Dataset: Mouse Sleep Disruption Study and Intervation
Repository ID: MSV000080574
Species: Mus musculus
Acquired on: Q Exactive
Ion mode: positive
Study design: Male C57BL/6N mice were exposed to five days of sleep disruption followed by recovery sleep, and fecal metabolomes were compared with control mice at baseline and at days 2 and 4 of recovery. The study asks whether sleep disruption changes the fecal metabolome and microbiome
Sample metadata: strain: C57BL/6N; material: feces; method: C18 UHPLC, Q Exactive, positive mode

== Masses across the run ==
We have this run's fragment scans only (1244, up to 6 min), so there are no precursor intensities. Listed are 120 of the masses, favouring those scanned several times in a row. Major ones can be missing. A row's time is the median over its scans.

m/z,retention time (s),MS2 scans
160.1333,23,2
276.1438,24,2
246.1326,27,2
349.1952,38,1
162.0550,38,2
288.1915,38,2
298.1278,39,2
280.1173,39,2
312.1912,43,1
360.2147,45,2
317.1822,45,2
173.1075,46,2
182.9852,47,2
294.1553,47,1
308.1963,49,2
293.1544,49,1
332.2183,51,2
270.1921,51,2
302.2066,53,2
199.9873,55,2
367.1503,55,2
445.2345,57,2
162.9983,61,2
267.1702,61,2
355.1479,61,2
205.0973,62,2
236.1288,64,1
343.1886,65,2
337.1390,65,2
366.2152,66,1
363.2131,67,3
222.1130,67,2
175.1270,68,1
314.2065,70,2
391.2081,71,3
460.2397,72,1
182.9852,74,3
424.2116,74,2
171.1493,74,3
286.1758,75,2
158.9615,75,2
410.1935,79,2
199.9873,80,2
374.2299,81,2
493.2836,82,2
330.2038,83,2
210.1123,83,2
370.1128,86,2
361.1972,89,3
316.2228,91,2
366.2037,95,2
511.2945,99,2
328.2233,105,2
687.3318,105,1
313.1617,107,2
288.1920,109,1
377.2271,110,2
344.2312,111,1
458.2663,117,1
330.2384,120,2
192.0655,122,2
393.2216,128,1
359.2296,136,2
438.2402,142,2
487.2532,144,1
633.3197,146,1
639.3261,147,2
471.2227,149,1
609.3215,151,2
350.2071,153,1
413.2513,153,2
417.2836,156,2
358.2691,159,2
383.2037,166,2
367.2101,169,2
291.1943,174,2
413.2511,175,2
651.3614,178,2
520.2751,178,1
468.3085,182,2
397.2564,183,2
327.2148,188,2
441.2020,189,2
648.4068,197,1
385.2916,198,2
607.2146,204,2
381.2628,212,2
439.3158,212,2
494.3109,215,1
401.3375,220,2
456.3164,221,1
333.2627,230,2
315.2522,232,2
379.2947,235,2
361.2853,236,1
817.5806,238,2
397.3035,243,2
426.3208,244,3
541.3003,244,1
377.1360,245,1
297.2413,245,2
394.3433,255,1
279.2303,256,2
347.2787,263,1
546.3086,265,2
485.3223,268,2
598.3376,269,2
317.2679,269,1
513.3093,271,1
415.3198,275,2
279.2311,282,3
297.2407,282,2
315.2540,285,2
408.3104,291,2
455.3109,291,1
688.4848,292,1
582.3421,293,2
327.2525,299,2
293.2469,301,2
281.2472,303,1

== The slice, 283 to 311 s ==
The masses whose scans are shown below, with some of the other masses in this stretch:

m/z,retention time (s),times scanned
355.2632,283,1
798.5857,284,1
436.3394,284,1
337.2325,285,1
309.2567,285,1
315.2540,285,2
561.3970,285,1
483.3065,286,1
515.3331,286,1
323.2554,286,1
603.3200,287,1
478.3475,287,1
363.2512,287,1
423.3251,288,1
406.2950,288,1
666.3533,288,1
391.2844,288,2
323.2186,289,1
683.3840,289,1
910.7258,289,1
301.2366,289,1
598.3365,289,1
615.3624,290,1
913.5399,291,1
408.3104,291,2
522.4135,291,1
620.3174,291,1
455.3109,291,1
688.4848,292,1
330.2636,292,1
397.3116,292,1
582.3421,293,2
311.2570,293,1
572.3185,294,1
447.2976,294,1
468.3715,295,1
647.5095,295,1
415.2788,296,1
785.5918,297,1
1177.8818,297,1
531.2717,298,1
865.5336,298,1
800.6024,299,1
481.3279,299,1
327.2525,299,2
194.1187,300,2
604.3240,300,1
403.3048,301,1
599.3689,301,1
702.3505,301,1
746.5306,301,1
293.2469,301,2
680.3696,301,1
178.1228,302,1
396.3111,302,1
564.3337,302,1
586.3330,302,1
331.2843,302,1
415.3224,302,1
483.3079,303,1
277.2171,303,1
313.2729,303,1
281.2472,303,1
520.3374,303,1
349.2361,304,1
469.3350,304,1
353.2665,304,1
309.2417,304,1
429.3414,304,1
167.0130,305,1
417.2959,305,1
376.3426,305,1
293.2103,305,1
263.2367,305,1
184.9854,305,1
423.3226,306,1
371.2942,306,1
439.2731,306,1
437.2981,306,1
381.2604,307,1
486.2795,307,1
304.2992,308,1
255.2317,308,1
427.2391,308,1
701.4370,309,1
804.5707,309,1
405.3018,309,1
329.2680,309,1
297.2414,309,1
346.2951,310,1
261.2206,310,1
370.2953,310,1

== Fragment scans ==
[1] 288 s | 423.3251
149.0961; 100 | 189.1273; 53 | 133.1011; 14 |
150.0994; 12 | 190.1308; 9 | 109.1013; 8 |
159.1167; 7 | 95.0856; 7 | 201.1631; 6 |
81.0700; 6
Assigned ions: 189.1273 C13H17O+, 149.0961 C10H13O+, 133.1011 C10H13+, 109.1013 C8H13+. Composition C29H43O2+; not identified further. Confidence 0.99.

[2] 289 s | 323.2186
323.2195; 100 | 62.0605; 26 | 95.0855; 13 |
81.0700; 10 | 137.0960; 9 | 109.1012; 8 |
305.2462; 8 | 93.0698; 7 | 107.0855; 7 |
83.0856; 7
Ion formula probably C19H31O4+. The call may need more than this one scan. Confidence 0.59.

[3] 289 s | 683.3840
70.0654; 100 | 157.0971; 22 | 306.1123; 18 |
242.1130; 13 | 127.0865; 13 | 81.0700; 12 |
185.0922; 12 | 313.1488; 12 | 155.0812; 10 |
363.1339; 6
Small ions: 81.0700 C6H9+, 70.0654 C4H8N+. Commonly read as 70.0654 (proline immonium), though other structures fit.

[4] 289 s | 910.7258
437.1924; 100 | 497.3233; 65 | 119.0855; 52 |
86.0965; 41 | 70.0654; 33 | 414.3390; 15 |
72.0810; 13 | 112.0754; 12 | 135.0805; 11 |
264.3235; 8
Small ions: 119.0855 C9H11+, 86.0965 C5H12N+, 72.0810 C4H10N+, 70.0654 C4H8N+. Commonly read as 86.0965 (leucine or isoleucine immonium), 70.0654 (proline immonium), though other structures fit.

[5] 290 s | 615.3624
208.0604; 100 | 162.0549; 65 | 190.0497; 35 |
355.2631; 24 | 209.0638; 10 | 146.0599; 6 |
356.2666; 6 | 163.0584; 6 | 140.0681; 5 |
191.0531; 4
Ion formula probably C34H51N2O8+. Confidence 0.65.

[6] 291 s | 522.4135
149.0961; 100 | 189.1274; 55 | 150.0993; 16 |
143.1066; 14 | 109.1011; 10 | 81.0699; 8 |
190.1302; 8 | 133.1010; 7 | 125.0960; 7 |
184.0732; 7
Candidate ion formulas, none certain: C31H56NO5+, score 0.54. If C31H56NO5+: fragments: 189.1274 C13H17O+, 149.0961 C10H13O+, 143.1066 C8H15O2+, 133.1010 C10H13+, 109.1011 C8H13+, 81.0699 C6H9+.

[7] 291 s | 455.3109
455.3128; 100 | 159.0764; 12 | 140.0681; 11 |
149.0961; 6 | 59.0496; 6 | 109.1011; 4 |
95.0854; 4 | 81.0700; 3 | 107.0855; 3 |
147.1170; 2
Small ions: 109.1011 C8H13+, 107.0855 C8H11+, 95.0854 C7H11+, 81.0700 C6H9+, 59.0496 C3H7O+.

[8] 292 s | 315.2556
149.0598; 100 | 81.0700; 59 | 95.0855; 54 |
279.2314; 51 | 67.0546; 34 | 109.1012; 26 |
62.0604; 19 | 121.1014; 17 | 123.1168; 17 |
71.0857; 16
Composition C18H35O4+; not identified further. Confidence 1.00.

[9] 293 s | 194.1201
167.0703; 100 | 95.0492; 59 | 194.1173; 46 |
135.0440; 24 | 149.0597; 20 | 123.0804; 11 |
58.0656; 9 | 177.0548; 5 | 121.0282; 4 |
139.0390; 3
Composition C11H16NO2+; not identified further. Confidence 0.92.

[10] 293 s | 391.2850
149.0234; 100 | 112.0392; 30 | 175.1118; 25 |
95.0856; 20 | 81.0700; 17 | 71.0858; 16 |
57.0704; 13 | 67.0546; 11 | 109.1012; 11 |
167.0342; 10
Fragments: 175.1118 C12H15O+, 149.0234 C8H5O3+, 95.0856 C7H11+. C24H39O4+; most likely C24H38O4 as [M+H]+. No structure assigned. Confidence 0.85.

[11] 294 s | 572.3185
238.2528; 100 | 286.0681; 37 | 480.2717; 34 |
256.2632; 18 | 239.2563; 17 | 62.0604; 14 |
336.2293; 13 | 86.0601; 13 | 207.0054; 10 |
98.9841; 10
Small ions: 86.0601 C4H8NO+, 62.0604 C2H8NO+. Candidate ion formulas, none certain: C30H47NNaO8+, score 0.13.

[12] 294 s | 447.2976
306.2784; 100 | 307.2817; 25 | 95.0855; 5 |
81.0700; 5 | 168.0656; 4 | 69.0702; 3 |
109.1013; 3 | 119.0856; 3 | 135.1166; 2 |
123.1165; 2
Precursor loses C2H8NO4P to 306.2784. Small ions: 95.0855 C7H11+, 81.0700 C6H9+.

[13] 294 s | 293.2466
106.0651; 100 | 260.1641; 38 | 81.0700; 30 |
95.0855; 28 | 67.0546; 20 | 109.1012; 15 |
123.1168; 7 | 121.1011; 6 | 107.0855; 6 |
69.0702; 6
Ion formula probably C19H33O2+. Much of the strong signal is not assigned to this ion.

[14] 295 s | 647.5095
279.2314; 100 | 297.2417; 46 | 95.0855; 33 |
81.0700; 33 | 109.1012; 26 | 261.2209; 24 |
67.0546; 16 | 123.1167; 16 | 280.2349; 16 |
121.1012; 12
Ion formula probably C36H71O9+. Another ion of the same compound would help confirm this. Confidence 0.73.

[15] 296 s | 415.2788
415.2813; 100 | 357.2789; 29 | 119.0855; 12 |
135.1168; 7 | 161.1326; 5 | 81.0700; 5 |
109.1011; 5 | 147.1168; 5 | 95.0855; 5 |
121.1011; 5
[M+Na]+ of C24H40O4; probably ChenoDeoxyCholic acid, CC(CCC(=O)O)C1CCC2C3C(O)CC4CC(O)CCC4(C)C3CCC12C or a near isomer. Confidence 0.85.

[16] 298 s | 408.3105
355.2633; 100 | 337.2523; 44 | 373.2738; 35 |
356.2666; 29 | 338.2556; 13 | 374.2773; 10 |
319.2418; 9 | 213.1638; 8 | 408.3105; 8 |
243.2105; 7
Composition C24H42NO4+; not identified further. Confidence 1.00.

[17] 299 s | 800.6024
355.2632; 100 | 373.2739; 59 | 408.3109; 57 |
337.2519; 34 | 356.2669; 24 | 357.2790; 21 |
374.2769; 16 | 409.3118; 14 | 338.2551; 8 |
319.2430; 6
Ion formula probably C48H82NO8+. Another ion of the same compound would help confirm this. Confidence 0.77.

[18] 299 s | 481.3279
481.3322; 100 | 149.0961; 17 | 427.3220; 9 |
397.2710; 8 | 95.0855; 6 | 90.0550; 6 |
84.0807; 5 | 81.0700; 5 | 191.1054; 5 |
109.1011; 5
Small ions: 109.1011 C8H13+, 95.0855 C7H11+, 90.0550 C3H8NO2+, 84.0807 C5H10N+, 81.0700 C6H9+. Commonly read as 84.0807 (lysine or pipecolate immonium), though other structures fit.

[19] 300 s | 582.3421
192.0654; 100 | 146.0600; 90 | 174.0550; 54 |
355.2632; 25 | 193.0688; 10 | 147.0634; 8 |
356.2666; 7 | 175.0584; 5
C34H48NO7+; most likely C34H47NO7 as [M+H]+. No structure assigned. Confidence 0.96.
Structure candidates for C34H47NO7 [M+H]+, most likely first:
  0.17 CC(CCC(=O)O)C1CCC2C3C(O)CC4CC(OC(=O)CC5C(=O)Nc6ccccc65)CCC4(C)C3CC(O)C12C (in silico)
  0.83 other

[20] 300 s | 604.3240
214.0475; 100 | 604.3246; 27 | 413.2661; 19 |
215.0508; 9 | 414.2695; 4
Ion formula probably C34H47NNaO7+. Confidence 0.64.
Structure candidates for C34H47NO7 [M+Na]+, most likely first:
  0.23 CC(CCC(=O)O)C1CCC2C3C(O)CC4CC(OC(=O)CC5C(=O)Nc6ccccc65)CCC4(C)C3CC(O)C12C (in silico)
  0.77 other

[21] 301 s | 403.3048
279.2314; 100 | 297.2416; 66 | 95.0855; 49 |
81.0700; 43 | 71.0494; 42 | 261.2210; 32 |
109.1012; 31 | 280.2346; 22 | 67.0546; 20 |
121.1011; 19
C22H43O6+; most likely C22H42O6 as [M+H]+. No structure assigned. Confidence 0.81.

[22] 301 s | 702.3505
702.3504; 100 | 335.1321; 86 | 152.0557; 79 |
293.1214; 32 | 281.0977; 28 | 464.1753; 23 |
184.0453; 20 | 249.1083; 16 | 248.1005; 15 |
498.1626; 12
C33H53N5NaO8S+; most likely C33H53N5O8S as [M+Na]+. No structure assigned. Confidence 0.76.

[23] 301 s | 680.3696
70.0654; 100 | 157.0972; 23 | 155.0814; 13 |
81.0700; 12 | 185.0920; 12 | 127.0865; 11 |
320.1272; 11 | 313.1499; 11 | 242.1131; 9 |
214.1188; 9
Elutes with scan 22, and together they fit one molecule, C33H53N5O8S, as [M+Na]+ there and [M+H]+ here. So this ion is probably C33H54N5O8S+.

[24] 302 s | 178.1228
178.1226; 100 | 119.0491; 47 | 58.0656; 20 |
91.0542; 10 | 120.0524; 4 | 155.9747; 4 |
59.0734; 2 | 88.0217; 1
Composition C11H16NO+; not identified further. Confidence 1.00. Likely class: Benzene and substituted derivatives.
Structure candidates for C11H16NO [M]+, most likely first:
  0.34 (3-formylphenyl)methyl-trimethylazanium, C[N+](C)(C)Cc1cccc(C=O)c1
  0.27 (2-formylphenyl)methyl-trimethylazanium, C[N+](C)(C)Cc1ccccc1C=O
  0.16 trimethyl(phenacyl)azanium, C[N+](C)(C)CC(=O)c1ccccc1
  0.04 (4-formylphenyl)methyl-trimethylazanium, C[N+](C)(C)Cc1ccc(C=O)cc1
  0.19 other

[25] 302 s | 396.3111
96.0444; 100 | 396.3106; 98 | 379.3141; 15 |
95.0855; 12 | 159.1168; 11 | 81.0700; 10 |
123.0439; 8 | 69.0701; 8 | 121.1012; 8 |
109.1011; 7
Composition C23H42NO4+; not identified further. This scan alone may not settle the call. Confidence 0.91.

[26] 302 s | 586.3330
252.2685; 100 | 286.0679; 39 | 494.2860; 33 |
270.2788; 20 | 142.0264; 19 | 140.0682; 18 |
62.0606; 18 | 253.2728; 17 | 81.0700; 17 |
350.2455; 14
Ion formula probably C26H53NO11P+. This scan alone may not settle the call. Confidence 0.66.

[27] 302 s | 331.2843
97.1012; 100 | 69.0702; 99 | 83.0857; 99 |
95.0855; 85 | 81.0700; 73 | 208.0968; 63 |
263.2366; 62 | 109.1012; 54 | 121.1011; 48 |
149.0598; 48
C19H39O4+; most likely C19H38O4 as [M+H]+. No structure assigned. Confidence 0.99.
Structure candidates for C19H38O4 [M+H]+, most likely first:
  0.18 methyl 9,18-dihydroxyoctadecanoate, COC(=O)CCCCCCCC(O)CCCCCCCCCO
  0.16 methyl 10,18-dihydroxyoctadecanoate, COC(=O)CCCCCCCCC(O)CCCCCCCCO
  0.04 methyl 9,10-dihydroxyoctadecanoate, CCCCCCCCC(O)C(O)CCCCCCCC(=O)OC
  0.62 other

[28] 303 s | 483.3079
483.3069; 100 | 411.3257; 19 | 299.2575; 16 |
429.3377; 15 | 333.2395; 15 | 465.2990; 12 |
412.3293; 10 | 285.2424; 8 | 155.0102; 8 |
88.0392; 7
Composition C28H44NaO5+; not identified further. Another ion of the same compound would help confirm this. Confidence 0.91.

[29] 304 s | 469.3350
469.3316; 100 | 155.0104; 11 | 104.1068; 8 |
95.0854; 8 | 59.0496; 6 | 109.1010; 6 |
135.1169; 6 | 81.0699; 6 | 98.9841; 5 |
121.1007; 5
Small ions: 135.1169 C10H15+, 109.1010 C8H13+, 104.1068 C5H14NO+, 95.0854 C7H11+, 59.0496 C3H7O+. Commonly read as 104.1068 (choline), though other structures fit.

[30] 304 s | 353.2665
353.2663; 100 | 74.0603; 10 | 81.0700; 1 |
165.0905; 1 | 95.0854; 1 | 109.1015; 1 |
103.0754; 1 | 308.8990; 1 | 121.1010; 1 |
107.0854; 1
Appears at about the same time as scan 27, and the two masses fit one molecule, C19H38O4, as [M+H]+ there and [M+Na]+ here. The ion is then C19H38NaO4+.

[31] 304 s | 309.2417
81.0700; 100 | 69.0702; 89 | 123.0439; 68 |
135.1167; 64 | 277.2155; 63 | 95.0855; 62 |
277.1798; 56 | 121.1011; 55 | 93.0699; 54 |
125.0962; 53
Precursor loses CH4O to 277.2155. A weak lead: FA 18:3;O methyl ester, C19H32O3, [M+H]+. Confidence 0.61.

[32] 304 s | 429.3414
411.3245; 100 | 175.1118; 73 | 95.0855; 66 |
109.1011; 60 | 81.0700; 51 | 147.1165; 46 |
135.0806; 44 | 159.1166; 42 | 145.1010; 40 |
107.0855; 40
Small ions: 159.1166 C12H15+, 147.1165 C11H15+, 109.1011 C8H13+, 95.0855 C7H11+, 81.0700 C6H9+.

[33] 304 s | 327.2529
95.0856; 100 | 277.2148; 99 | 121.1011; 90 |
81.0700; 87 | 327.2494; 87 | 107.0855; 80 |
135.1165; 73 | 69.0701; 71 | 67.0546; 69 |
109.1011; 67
Candidate ion formulas, none certain: C19H35O4+, score 0.68. Top candidate: [M+H]+ of C19H34O4. If C19H35O4+: fragments: 277.2148 C18H29O2+, 121.1011 C9H13+, 95.0856 C7H11+, 81.0700 C6H9+.

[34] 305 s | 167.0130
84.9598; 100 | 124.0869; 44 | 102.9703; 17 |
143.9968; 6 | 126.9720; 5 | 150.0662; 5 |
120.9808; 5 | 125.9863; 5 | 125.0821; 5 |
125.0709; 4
Likely inorganic or metal-containing ion. Confidence 0.80.

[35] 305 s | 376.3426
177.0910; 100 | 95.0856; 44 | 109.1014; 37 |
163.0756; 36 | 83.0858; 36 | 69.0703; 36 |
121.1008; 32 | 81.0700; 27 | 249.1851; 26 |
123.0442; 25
C21H46NO4+; most likely C21H42O4 as [M+NH4]+. No structure assigned. This scan alone may not settle the call. Confidence 0.85.

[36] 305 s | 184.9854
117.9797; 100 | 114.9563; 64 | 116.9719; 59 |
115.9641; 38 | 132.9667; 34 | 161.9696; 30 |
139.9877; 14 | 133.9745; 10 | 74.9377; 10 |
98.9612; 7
Likely inorganic or metal-containing ion. Confidence 0.80.

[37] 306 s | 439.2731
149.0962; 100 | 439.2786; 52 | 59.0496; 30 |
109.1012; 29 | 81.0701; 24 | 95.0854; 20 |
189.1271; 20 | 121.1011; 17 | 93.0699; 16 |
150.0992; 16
Small ions: 121.1011 C9H13+, 109.1012 C8H13+, 95.0854 C7H11+, 81.0701 C6H9+, 59.0496 C3H7O+.

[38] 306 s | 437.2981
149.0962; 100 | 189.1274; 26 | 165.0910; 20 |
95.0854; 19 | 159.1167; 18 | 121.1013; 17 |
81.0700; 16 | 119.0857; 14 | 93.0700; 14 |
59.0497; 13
C27H42NaO3+; most likely C27H42O3 as [M+Na]+. No structure assigned. Confidence 0.77.

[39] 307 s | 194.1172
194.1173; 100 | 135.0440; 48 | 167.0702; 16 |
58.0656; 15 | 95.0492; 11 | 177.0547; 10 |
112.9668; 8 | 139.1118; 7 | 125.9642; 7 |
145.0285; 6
Composition C11H16NO2+; not identified further. Confidence 0.97.

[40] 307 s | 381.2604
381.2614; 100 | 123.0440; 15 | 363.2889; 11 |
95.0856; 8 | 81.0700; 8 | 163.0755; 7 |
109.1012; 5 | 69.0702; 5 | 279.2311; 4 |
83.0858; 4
Ion formula probably C20H38NaO5+. Another ion of the same compound would help confirm this. Confidence 0.78.

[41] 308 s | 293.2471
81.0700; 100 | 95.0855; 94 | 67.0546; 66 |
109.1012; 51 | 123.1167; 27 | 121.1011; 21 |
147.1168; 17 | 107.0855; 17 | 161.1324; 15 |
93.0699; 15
Fragments: 123.1167 C9H15+, 121.1011 C9H13+, 109.1012 C8H13+, 95.0855 C7H11+, 81.0700 C6H9+, 67.0546 C5H7+. A weak lead: FA 18:3 methyl ester, C19H32O2, [M+H]+. Confidence 0.58.

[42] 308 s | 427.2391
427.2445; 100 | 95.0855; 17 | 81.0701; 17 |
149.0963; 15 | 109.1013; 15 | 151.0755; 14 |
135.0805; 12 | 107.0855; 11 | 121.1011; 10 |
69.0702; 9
Small ions: 121.1011 C9H13+, 109.1013 C8H13+, 107.0855 C8H11+, 95.0855 C7H11+, 81.0701 C6H9+. Candidate ion formulas, none certain: C28H31N2O2+, score 0.09.

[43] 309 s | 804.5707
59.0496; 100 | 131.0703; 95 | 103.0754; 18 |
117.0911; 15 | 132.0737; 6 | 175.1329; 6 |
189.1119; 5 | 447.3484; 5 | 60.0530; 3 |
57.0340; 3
Ion formula probably C39H82NO15+. Confidence 0.69.
Structure candidates for C39H78O15 [M+NH4]+, most likely first:
  0.11 CC(O)COC(C)COC(C)COC(C)COC(C)COC(C)COC(C)COC(C)COC(C)COC(C)COC(C)COC(C)COC(C)C(=O)O (in silico)
  0.06 CC(O)COC(C)COC(C)COC(C)COC(C)COC(C)COC(C)COC(C)COC(C)COC(C)COC(C)COC(C)COCCC(=O)O
  0.83 other

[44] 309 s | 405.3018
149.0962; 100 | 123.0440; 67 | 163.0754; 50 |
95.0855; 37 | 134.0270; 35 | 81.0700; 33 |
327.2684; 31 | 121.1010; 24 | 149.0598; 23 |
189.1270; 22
Tentatively methyl (3alpha)-3-hydroxy-12-oxocholan-24-oate, COC(=O)CCC(C)C1CCC2C3CCC4CC(O)CCC4(C)C3CC(=O)C12C or a related isomer (C25H40O4, [M+H]+). This scan alone may not settle the call. Confidence 0.70.
Structure candidates for C25H40O4 [M+H]+, most likely first:
  0.42 methyl (3alpha)-3-hydroxy-12-oxocholan-24-oate, COC(=O)CCC(C)C1CCC2C3CCC4CC(O)CCC4(C)C3CC(=O)C12C
  0.06 COC(=O)CCC(C)C1CCC2C3CCC4CCCCC4(C)C3C(O)C(=O)C12C
  0.06 7b-Hydroxy-3-oxo-5b-cholan-24-oate, COC(=O)CCC(C)C1CCC2C3C(O)CC4CC(=O)CCC4(C)C3CCC12C
  0.04 COC1CCC2(C)C(CCC3C2CC(=O)C2(C)C(C(C)CCC(=O)O)CCC32)C1
  0.42 other

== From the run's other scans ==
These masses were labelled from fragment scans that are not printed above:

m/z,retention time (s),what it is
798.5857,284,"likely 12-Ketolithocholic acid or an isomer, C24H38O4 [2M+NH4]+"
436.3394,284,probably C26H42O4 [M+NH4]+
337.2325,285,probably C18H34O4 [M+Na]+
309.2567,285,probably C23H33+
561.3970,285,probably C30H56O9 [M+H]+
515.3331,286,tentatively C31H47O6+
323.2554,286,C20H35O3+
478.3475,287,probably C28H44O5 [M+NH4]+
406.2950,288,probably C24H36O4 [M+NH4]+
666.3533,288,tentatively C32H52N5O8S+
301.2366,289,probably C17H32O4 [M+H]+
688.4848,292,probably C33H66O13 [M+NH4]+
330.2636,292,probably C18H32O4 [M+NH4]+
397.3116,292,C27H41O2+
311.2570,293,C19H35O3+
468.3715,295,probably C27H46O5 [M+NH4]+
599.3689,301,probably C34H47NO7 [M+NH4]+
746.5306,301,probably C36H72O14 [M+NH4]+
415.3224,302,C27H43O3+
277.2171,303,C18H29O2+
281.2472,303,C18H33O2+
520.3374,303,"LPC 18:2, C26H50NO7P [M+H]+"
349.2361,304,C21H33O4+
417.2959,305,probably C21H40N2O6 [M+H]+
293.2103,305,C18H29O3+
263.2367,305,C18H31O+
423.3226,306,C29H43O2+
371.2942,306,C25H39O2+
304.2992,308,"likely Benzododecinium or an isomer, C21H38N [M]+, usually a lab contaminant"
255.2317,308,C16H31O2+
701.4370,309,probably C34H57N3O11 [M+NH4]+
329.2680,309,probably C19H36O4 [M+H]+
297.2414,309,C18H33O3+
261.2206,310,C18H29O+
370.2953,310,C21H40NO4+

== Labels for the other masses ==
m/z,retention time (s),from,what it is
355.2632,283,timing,probably [M+H-2H2O]+ of the molecule that gives 798.5857 (likely 12-Ketolithocholic acid or an isomer)
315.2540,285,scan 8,C18H35O4+
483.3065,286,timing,probably [M+Na]+ of the molecule that gives 478.3475 (C28H44O5)
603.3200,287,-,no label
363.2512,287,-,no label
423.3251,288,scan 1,C29H43O2+
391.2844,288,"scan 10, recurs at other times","probably C24H38O4 [M+H]+ (perhaps background, or a peak's tail)"
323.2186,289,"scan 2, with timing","tentatively C19H31O4+, though it may just be [M+Na]+ of the molecule that gives 301.2366 (C17H32O4)"
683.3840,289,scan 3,no label
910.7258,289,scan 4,no label
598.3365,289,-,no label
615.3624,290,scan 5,tentatively C34H51N2O8+
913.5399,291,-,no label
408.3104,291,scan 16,C24H42NO4+
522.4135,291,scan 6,no label
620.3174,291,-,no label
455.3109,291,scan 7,no label
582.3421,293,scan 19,probably C34H47NO7 [M+H]+
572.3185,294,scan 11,no label
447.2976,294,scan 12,no label
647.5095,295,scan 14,tentatively C36H71O9+
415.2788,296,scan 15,"likely ChenoDeoxyCholic acid or an isomer, C24H40O4 [M+Na]+"
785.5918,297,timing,probably [2M+H]+ of the molecule that gives 415.2788 (likely ChenoDeoxyCholic acid or an isomer)
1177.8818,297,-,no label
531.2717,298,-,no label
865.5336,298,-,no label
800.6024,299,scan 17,tentatively C48H82NO8+
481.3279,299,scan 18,no label
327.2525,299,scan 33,no label
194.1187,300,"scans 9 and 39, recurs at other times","C11H16NO2+ (perhaps background, or a peak's tail)"
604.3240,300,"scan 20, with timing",probably [M+Na]+ of the molecule that gives 599.3689 (C34H47NO7)
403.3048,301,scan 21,probably C22H42O6 [M+H]+
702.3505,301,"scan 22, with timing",probably [M+Na]+ of the molecule that gives 680.3696 (C33H53N5O8S)
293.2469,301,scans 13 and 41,"tentatively FA 18:3 methyl ester, C19H32O2 [M+H]+"
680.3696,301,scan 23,probably C33H53N5O8S [M+H]+
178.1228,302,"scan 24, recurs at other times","C11H16NO+ (perhaps background, or a peak's tail)"
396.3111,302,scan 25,probably C23H42NO4+
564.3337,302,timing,probably [M+H-H2O]+ of the molecule that gives 599.3689 (C34H47NO7)
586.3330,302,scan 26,tentatively C26H53NO11P+
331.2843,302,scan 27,probably C19H38O4 [M+H]+
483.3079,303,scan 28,probably C28H44NaO5+
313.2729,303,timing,probably [M+H-H2O]+ of the molecule that gives 331.2843 (C19H38O4)
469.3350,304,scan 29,no label
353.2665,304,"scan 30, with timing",probably [M+Na]+ of the molecule that gives 331.2843 (C19H38O4)
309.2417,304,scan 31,"tentatively FA 18:3;O methyl ester, C19H32O3 [M+H]+"
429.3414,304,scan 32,no label
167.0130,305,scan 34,probably an inorganic or metal-containing ion
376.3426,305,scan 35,probably C21H42O4 [M+NH4]+
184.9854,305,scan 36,probably an inorganic or metal-containing ion
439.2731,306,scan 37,no label
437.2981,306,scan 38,probably C27H42O3 [M+Na]+
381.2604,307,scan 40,tentatively C20H38NaO5+
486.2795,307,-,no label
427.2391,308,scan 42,no label
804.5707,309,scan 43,tentatively C39H82NO15+
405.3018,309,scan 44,"tentatively methyl (3alpha)-3-hydroxy-12-oxocholan-24-oate or an isomer, C25H40O4 [M+H]+"
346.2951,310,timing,probably [M+NH4]+ of the molecule that gives 329.2680 (C19H36O4)

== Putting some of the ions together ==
- At 284 s, 2 masses probably come from one molecule, likely 12-Ketolithocholic acid or an isomer (C24H38O4): 798.5857 [2M+NH4]+ and 355.2632 [M+H-2H2O]+.
- At 287 s, 2 masses probably come from one molecule, C28H44O5: 478.3475 [M+NH4]+ and 483.3065 [M+Na]+.
- At 296 s, 2 masses probably come from one molecule, likely ChenoDeoxyCholic acid or an isomer (C24H40O4): 415.2788 [M+Na]+ and 785.5918 [2M+H]+.
- At 301 s, 3 masses probably come from one molecule, C34H47NO7: 599.3689 [M+NH4]+, 604.3240 [M+Na]+ and 564.3337 [M+H-H2O]+.
- At 301 s, 2 masses probably come from one molecule, C33H53N5O8S: 680.3696 [M+H]+ and 702.3505 [M+Na]+.
- At 302 s, 3 masses probably come from one molecule, C19H38O4: 331.2843 [M+H]+, 353.2665 [M+Na]+ and 313.2729 [M+H-H2O]+.
- At 309 s, 2 masses probably come from one molecule, C19H36O4: 329.2680 [M+H]+ and 346.2951 [M+NH4]+.